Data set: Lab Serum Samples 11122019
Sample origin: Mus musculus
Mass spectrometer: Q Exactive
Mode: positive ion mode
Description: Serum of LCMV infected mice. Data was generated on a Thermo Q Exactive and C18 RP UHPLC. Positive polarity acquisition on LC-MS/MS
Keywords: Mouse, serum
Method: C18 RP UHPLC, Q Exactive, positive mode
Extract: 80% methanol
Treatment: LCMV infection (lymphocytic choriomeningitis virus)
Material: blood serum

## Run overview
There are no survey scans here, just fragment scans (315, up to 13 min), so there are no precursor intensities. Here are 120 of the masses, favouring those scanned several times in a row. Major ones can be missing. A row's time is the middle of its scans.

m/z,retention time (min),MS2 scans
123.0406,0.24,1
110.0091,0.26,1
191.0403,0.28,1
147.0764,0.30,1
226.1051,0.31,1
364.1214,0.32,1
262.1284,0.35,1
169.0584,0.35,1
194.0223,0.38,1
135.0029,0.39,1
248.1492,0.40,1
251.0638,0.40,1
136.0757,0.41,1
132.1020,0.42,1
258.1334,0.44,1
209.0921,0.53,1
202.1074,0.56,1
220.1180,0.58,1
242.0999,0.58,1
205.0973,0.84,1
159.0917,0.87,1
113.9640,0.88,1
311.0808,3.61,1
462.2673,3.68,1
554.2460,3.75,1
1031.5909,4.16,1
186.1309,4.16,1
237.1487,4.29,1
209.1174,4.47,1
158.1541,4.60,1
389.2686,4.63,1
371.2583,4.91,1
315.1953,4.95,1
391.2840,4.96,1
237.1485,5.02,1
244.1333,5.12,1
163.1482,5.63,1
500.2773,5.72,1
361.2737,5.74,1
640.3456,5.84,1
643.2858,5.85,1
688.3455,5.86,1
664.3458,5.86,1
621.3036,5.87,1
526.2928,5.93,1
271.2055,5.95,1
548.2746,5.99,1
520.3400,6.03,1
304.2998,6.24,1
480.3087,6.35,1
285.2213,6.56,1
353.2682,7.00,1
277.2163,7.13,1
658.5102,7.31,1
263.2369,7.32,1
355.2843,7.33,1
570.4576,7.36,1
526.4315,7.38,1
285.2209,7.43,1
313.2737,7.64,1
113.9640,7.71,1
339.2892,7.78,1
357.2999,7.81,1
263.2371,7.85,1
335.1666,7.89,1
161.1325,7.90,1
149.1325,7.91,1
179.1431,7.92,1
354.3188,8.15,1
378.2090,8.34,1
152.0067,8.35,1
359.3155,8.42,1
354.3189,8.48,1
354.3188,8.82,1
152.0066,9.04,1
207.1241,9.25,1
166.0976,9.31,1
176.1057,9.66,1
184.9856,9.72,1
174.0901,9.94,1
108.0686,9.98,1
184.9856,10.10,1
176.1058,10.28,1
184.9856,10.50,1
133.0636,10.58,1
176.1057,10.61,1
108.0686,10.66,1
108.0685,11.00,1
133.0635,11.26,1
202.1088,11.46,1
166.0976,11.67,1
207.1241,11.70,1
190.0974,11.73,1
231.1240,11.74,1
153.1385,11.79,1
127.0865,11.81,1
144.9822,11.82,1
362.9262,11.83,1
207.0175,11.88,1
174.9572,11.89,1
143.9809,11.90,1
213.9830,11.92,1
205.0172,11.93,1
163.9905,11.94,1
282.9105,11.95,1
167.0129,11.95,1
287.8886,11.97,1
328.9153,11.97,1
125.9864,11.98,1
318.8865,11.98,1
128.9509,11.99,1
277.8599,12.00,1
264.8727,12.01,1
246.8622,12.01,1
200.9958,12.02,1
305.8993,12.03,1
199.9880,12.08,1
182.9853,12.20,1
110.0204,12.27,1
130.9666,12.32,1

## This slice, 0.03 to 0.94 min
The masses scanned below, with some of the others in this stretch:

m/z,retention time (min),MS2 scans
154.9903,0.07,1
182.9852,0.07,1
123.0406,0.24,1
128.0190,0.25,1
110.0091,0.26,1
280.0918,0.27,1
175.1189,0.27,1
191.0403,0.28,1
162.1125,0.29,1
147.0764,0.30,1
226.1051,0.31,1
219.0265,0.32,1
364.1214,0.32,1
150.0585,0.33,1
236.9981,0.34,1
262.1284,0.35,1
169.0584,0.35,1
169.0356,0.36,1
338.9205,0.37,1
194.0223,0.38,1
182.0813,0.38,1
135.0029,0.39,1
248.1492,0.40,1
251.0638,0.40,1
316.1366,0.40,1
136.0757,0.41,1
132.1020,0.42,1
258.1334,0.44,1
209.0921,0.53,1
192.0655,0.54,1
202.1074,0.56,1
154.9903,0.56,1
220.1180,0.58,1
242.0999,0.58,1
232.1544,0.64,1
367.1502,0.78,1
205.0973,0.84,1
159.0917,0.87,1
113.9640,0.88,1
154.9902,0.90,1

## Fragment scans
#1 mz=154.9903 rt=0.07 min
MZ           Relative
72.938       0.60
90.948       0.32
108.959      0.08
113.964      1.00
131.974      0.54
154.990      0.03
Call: Reads as inorganic or metal-containing ion. (p = 0.80)

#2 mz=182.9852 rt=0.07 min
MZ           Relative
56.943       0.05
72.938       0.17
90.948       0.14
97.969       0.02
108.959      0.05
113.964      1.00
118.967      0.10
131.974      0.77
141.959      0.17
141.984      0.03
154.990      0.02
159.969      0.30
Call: Reads as inorganic or metal-containing ion. (p = 0.80)

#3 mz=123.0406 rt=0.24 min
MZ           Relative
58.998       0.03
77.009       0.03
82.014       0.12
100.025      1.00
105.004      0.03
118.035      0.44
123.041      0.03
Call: Reads as magnesium adduct ion (MgC4H7N2O+). (p = 0.89)

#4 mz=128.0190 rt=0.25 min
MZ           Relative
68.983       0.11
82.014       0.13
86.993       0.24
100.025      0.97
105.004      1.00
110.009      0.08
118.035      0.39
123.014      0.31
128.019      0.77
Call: Reads as magnesium adduct ion (MgC3H6NO3+). (p = 0.73)

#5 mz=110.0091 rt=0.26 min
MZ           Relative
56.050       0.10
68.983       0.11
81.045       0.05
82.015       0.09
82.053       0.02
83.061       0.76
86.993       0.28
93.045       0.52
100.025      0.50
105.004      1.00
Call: Reads as magnesium adduct ion (MgC3H4NO2+). (p = 0.80)

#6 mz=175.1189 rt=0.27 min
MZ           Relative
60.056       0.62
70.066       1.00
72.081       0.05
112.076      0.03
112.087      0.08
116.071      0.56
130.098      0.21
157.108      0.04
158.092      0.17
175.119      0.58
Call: [M+H]+ of C6H14N4O2; best candidate, uncertain: Arginine, NC(N)=NCCCC(N)C(=O)O. (p = 0.70).
Fragment ions:
  70.066: C4H8N+
  72.081: C4H10N+
  112.087: C5H10N3+ loss of CH5NO2
  116.071: C5H10NO2+ loss of CH5N3
  130.098: C5H12N3O+ loss of CH3NO
  158.092: C6H12N3O2+ loss of NH3
  175.119: precursor
Ranked candidates for C6H14N4O2 [M+H]+:
  Arginine, NC(N)=NCCCC(N)C(=O)O, p=70%
  none of these, p=30%

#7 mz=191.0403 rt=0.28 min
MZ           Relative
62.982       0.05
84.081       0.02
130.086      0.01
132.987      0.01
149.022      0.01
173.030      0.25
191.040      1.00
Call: Neutral losses: H2O to 173.030. No confident formula. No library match.

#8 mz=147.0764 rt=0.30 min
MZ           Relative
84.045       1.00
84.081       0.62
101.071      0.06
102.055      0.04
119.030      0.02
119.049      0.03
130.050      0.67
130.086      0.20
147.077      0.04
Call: Glutamine, C5H10N2O3, [M+H]+, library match (level 2). SMILES N=C(O)CCC(N)C(=O)O.
Fragment ions:
  84.045: C4H6NO+ loss of CH5NO2
  101.071: C4H9N2O+ loss of CH2O2
  102.055: C4H8NO2+ loss of CH3NO
  130.050: C5H8NO3+ loss of NH3
  147.077: precursor

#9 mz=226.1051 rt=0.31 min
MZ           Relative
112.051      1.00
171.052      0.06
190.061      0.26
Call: Composition C9H17NNaO4+; not identified further. Another ion of the same compound would help confirm this.

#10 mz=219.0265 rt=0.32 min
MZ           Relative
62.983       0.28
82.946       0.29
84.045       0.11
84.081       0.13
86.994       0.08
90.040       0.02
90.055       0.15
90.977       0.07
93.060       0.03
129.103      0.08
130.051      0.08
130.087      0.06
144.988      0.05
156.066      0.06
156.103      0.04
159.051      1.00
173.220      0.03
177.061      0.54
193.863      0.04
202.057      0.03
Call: Low-mass fragments fit 90.055 C3H8NO2+. No confident formula. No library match.

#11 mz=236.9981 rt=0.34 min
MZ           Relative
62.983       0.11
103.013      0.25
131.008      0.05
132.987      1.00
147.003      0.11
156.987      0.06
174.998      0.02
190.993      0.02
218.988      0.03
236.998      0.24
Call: Reads as inorganic or metal-containing ion. A better scan would help confirm this. (p = 0.78)

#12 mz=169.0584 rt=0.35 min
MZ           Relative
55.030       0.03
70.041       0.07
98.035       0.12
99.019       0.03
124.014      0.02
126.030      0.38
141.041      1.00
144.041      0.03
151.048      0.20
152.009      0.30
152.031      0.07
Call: Elutes with scan 8, and together they fit one molecule, C5H10N2O3, as [M+H]+ there and [M+Na]+ here. [M+Na]+ of C5H10N2O3, probably Glutamine, NC(=O)CCC(N)C(=O)O. (p = 0.85).
Fragment ions:
  151.048: C5H8N2NaO2+ loss of H2O
Ranked candidates for C5H10N2O3 [M+Na]+:
  Glutamine, NC(=O)CCC(N)C(=O)O, p=85%
  none of these, p=15%

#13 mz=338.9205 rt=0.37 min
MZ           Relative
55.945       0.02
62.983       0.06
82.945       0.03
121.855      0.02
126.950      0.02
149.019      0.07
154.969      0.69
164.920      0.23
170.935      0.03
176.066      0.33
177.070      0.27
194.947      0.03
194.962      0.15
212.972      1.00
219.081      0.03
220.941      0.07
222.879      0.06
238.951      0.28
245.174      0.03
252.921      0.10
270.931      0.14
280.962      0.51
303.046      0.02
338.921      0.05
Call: Reads as inorganic or metal-containing ion. (p = 0.80)

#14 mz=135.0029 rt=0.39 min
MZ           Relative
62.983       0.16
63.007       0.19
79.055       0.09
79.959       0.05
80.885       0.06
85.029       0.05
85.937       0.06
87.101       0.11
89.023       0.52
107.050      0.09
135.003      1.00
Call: No confident formula. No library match.

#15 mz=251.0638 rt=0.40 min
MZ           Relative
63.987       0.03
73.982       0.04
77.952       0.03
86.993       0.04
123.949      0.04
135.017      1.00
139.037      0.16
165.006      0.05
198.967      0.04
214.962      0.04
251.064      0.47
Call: Tentatively deoxyuridine, O=c1ccn(C2CC(O)C(CO)O2)c(=O)[nH]1 or a related isomer (C9H12N2O5, [M+Na]+). (p = 0.66).
Fragment ions:
  135.017: C4H4N2NaO2+
  139.037: C5H8NaO3+
  251.064: precursor
Ranked candidates for C9H12N2O5 [M+Na]+:
  deoxyuridine, O=c1ccn(C2CC(O)C(CO)O2)c(=O)[nH]1, p=48%
  none of these, p=52%

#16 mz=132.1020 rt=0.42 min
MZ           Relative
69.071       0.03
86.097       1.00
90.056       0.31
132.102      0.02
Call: Tentatively Leucine, CC(C)CC(N)C(=O)O or a related isomer (C6H13NO2, [M+H]+). (p = 0.55).
Fragment ions:
  86.097: C5H12N+ loss of CH2O2
  90.056: C3H8NO2+ loss of C3H6
  132.102: precursor

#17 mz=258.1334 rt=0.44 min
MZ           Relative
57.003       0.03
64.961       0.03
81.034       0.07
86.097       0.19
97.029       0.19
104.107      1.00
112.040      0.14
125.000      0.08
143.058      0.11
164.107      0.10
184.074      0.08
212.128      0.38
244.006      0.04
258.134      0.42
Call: Composition C12H20NO5+; not identified further. (p = 0.97). Likely class: Carboxylic acids and derivatives. A better scan would help confirm this.
Fragment ions:
  81.034: C5H5O+
  86.097: C5H12N+
  97.029: C5H5O2+
  104.107: C5H14NO+
  112.040: C5H6NO2+
  164.107: C10H14NO+ loss of C2H6O4
  212.128: C11H18NO3+ loss of CH2O2
  258.134: precursor

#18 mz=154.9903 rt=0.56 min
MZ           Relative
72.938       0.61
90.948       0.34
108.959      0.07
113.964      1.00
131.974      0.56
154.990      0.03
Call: Reads as inorganic or metal-containing ion. (p = 0.80)

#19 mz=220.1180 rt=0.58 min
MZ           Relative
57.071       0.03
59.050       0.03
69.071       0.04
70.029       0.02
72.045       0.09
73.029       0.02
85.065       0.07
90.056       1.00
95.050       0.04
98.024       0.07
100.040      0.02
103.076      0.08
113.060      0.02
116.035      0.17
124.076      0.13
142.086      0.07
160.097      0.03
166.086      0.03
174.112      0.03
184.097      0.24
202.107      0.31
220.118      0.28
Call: [M+H]+ of pantothenic acid (C9H17NO5); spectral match. CC(C)(CO)C(O)C(=O)NCCC(=O)O.
Fragment ions:
  57.071: C4H9+
  59.050: C3H7O+
  69.071: C5H9+
  70.029: C3H4NO+
  72.045: C3H6NO+
  73.029: C3H5O2+
  85.065: C5H9O+
  90.056: C3H8NO2+
  95.050: C6H7O+
  98.024: C4H4NO2+
  100.040: C4H6NO2+
  103.076: C5H11O2+ (piece *C(O)C(C)(C)CO)
  113.060: C6H9O2+
  116.035: C4H6NO3+ (piece *C(=O)NCCC(=O)O)
  124.076: C7H10NO+
  142.086: C7H12NO2+ loss of C2H6O3
  160.097: C7H14NO3+ (piece *CNC(=O)C(O)C(C)(C)CO)
  166.086: C9H12NO2+ loss of 3 H2O
  174.112: C8H16NO3+ loss of CH2O2
  184.097: C9H14NO3+ loss of 2 H2O
  202.107: C9H16NO4+ loss of H2O
  220.118: precursor

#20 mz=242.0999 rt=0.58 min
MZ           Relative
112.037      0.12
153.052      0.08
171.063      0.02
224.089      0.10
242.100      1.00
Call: Comes out with scan 19, and the two masses fit one molecule, C9H17NO5, as [M+H]+ there and [M+Na]+ here. [M+Na]+ of C9H17NO5, probably pantothenic acid, CC(C)(CO)C(O)C(=O)NCCC(=O)O. (p = 0.85).
Fragment ions:
  112.037: C3H7NNaO2+
  153.052: C6H10NaO3+ loss of C3H7NO2
  171.063: C6H12NaO4+ loss of C3H5NO
  224.089: C9H15NNaO4+ loss of H2O
  242.100: precursor
Ranked candidates for C9H17NO5 [M+Na]+:
  pantothenic acid, CC(C)(CO)C(O)C(=O)NCCC(=O)O, p=85%
  none of these, p=15%

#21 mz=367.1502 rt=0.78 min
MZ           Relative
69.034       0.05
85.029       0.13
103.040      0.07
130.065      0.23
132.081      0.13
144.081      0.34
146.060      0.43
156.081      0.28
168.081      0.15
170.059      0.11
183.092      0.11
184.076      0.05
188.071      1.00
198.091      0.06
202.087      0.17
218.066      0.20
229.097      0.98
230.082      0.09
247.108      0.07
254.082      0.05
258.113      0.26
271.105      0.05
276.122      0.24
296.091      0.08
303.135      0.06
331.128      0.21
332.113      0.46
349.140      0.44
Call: [M+H]+ of C17H22N2O7; probably 1-beta-D-Glucopyranosyl-L-tryptophan, NC(Cc1cn(C2OC(CO)C(O)C(O)C2O)c2ccccc12)C(=O)O or a near isomer. (p = 0.86).
Fragment ions:
  69.034: C4H5O+
  85.029: C4H5O2+
  103.040: C4H7O3+
  130.065: C9H8N+
  132.081: C9H10N+
  144.081: C10H10N+
  146.060: C9H8NO+
  156.081: C11H10N+
  168.081: C12H10N+
  183.092: C12H11N2+
  184.076: C12H10NO+
  188.071: C11H10NO2+
  198.091: C13H12NO+
  202.087: C12H12NO2+
  218.066: C8H12NO6+
  229.097: C13H13N2O2+
  230.082: C13H12NO3+
  247.108: C13H15N2O3+
  254.082: C15H12NO3+
  258.113: C15H16NO3+
  303.135: C16H19N2O4+ loss of CH2O2 + H2O
  332.113: C17H18NO6+ loss of H2O + NH3
  349.140: C17H21N2O6+ loss of H2O

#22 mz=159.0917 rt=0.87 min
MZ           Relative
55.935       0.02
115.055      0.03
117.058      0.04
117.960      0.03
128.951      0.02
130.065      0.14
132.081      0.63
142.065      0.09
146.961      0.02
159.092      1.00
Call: Likely formula C10H10N2 ([M+H]+, ion C10H11N2+). (p = 0.81).
Fragment ions:
  115.055: C9H7+ loss of CH4N2
  130.065: C9H8N+ loss of CH3N
  132.081: C9H10N+ loss of HCN
  142.065: C10H8N+ loss of NH3
  159.092: precursor
Ranked candidates for C10H10N2 [M+H]+:
  1,2,3,4-tetrahydropyrrolo[2,3-b]indole, c1ccc2c3c([nH]c2c1)NCC3, p=15%
  none of these, p=85%

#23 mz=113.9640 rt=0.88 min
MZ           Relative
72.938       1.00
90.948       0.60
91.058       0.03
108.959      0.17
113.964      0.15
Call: Reads as iron adduct ion (FeC2H4NO+). (p = 0.97)

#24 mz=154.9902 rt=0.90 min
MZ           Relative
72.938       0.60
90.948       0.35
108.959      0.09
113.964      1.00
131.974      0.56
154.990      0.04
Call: Reads as inorganic or metal-containing ion. (p = 0.80)

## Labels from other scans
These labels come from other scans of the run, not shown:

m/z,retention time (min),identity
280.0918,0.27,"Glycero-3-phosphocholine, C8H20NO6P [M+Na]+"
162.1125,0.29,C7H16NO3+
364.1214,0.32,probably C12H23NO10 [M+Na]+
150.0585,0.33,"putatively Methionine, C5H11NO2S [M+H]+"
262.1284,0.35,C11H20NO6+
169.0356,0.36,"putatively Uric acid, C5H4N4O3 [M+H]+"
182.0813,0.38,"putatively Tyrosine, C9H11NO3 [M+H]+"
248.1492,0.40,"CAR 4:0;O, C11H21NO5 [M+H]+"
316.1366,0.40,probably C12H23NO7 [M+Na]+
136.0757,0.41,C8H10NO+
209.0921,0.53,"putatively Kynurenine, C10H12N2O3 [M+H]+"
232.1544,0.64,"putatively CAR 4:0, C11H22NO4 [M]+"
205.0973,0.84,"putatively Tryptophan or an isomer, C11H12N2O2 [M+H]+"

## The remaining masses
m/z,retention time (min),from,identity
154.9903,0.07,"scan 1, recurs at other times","probably an inorganic or metal-containing ion (perhaps background, or a peak's tail)"
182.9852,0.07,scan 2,probably an inorganic or metal-containing ion
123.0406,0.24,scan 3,probably a magnesium adduct ion
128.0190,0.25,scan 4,probably a magnesium adduct ion
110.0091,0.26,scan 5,probably a magnesium adduct ion
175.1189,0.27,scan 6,"tentatively Arginine, C6H14N4O2 [M+H]+"
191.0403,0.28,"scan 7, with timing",probably [M+2Na-H]+ of the molecule that gives 147.0764 (putatively Glutamine)
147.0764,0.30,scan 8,"putatively Glutamine, C5H10N2O3 [M+H]+"
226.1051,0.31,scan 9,probably C9H17NNaO4+
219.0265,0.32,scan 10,unknown
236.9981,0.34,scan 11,probably an inorganic or metal-containing ion
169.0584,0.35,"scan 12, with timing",probably [M+Na]+ of the molecule that gives 147.0764 (putatively Glutamine)
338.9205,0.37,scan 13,probably an inorganic or metal-containing ion
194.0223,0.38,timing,probably [M+2Na-H]+ of the molecule that gives 150.0585 (putatively Methionine)
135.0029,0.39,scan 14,unknown
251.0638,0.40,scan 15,"tentatively deoxyuridine or an isomer, C9H12N2O5 [M+Na]+"
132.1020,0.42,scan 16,"tentatively Leucine or an isomer, C6H13NO2 [M+H]+"
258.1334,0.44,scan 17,probably C12H20NO5+
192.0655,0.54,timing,probably [M+H-NH3]+ of the molecule that gives 209.0921 (putatively Kynurenine)
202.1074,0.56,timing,probably [M+H-H2O]+ of the molecule that gives 220.1180 (putatively pantothenic acid)
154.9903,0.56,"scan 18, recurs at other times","probably an inorganic or metal-containing ion (perhaps background, or a peak's tail)"
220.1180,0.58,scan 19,"putatively pantothenic acid, C9H17NO5 [M+H]+"
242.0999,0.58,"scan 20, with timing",probably [M+Na]+ of the molecule that gives 220.1180 (putatively pantothenic acid)
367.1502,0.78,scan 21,"likely 1-beta-D-Glucopyranosyl-L-tryptophan or an isomer, C17H22N2O7 [M+H]+"
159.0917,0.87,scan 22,probably C10H10N2 [M+H]+
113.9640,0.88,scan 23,probably an iron adduct ion
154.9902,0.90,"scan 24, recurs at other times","probably an inorganic or metal-containing ion (perhaps background, or a peak's tail)"

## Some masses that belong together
- At 0.30 min, 3 masses probably come from one molecule, putatively Glutamine (C5H10N2O3): 147.0764 [M+H]+, 169.0584 [M+Na]+ and 191.0403 [M+2Na-H]+.
- At 0.33 min, 2 masses probably come from one molecule, putatively Methionine (C5H11NO2S): 150.0585 [M+H]+ and 194.0223 [M+2Na-H]+.
- At 0.53 min, 2 masses probably come from one molecule, putatively Kynurenine (C10H12N2O3): 209.0921 [M+H]+ and 192.0655 [M+H-NH3]+.
- At 0.58 min, 3 masses probably come from one molecule, putatively pantothenic acid (C9H17NO5): 220.1180 [M+H]+, 242.0999 [M+Na]+ and 202.1074 [M+H-H2O]+.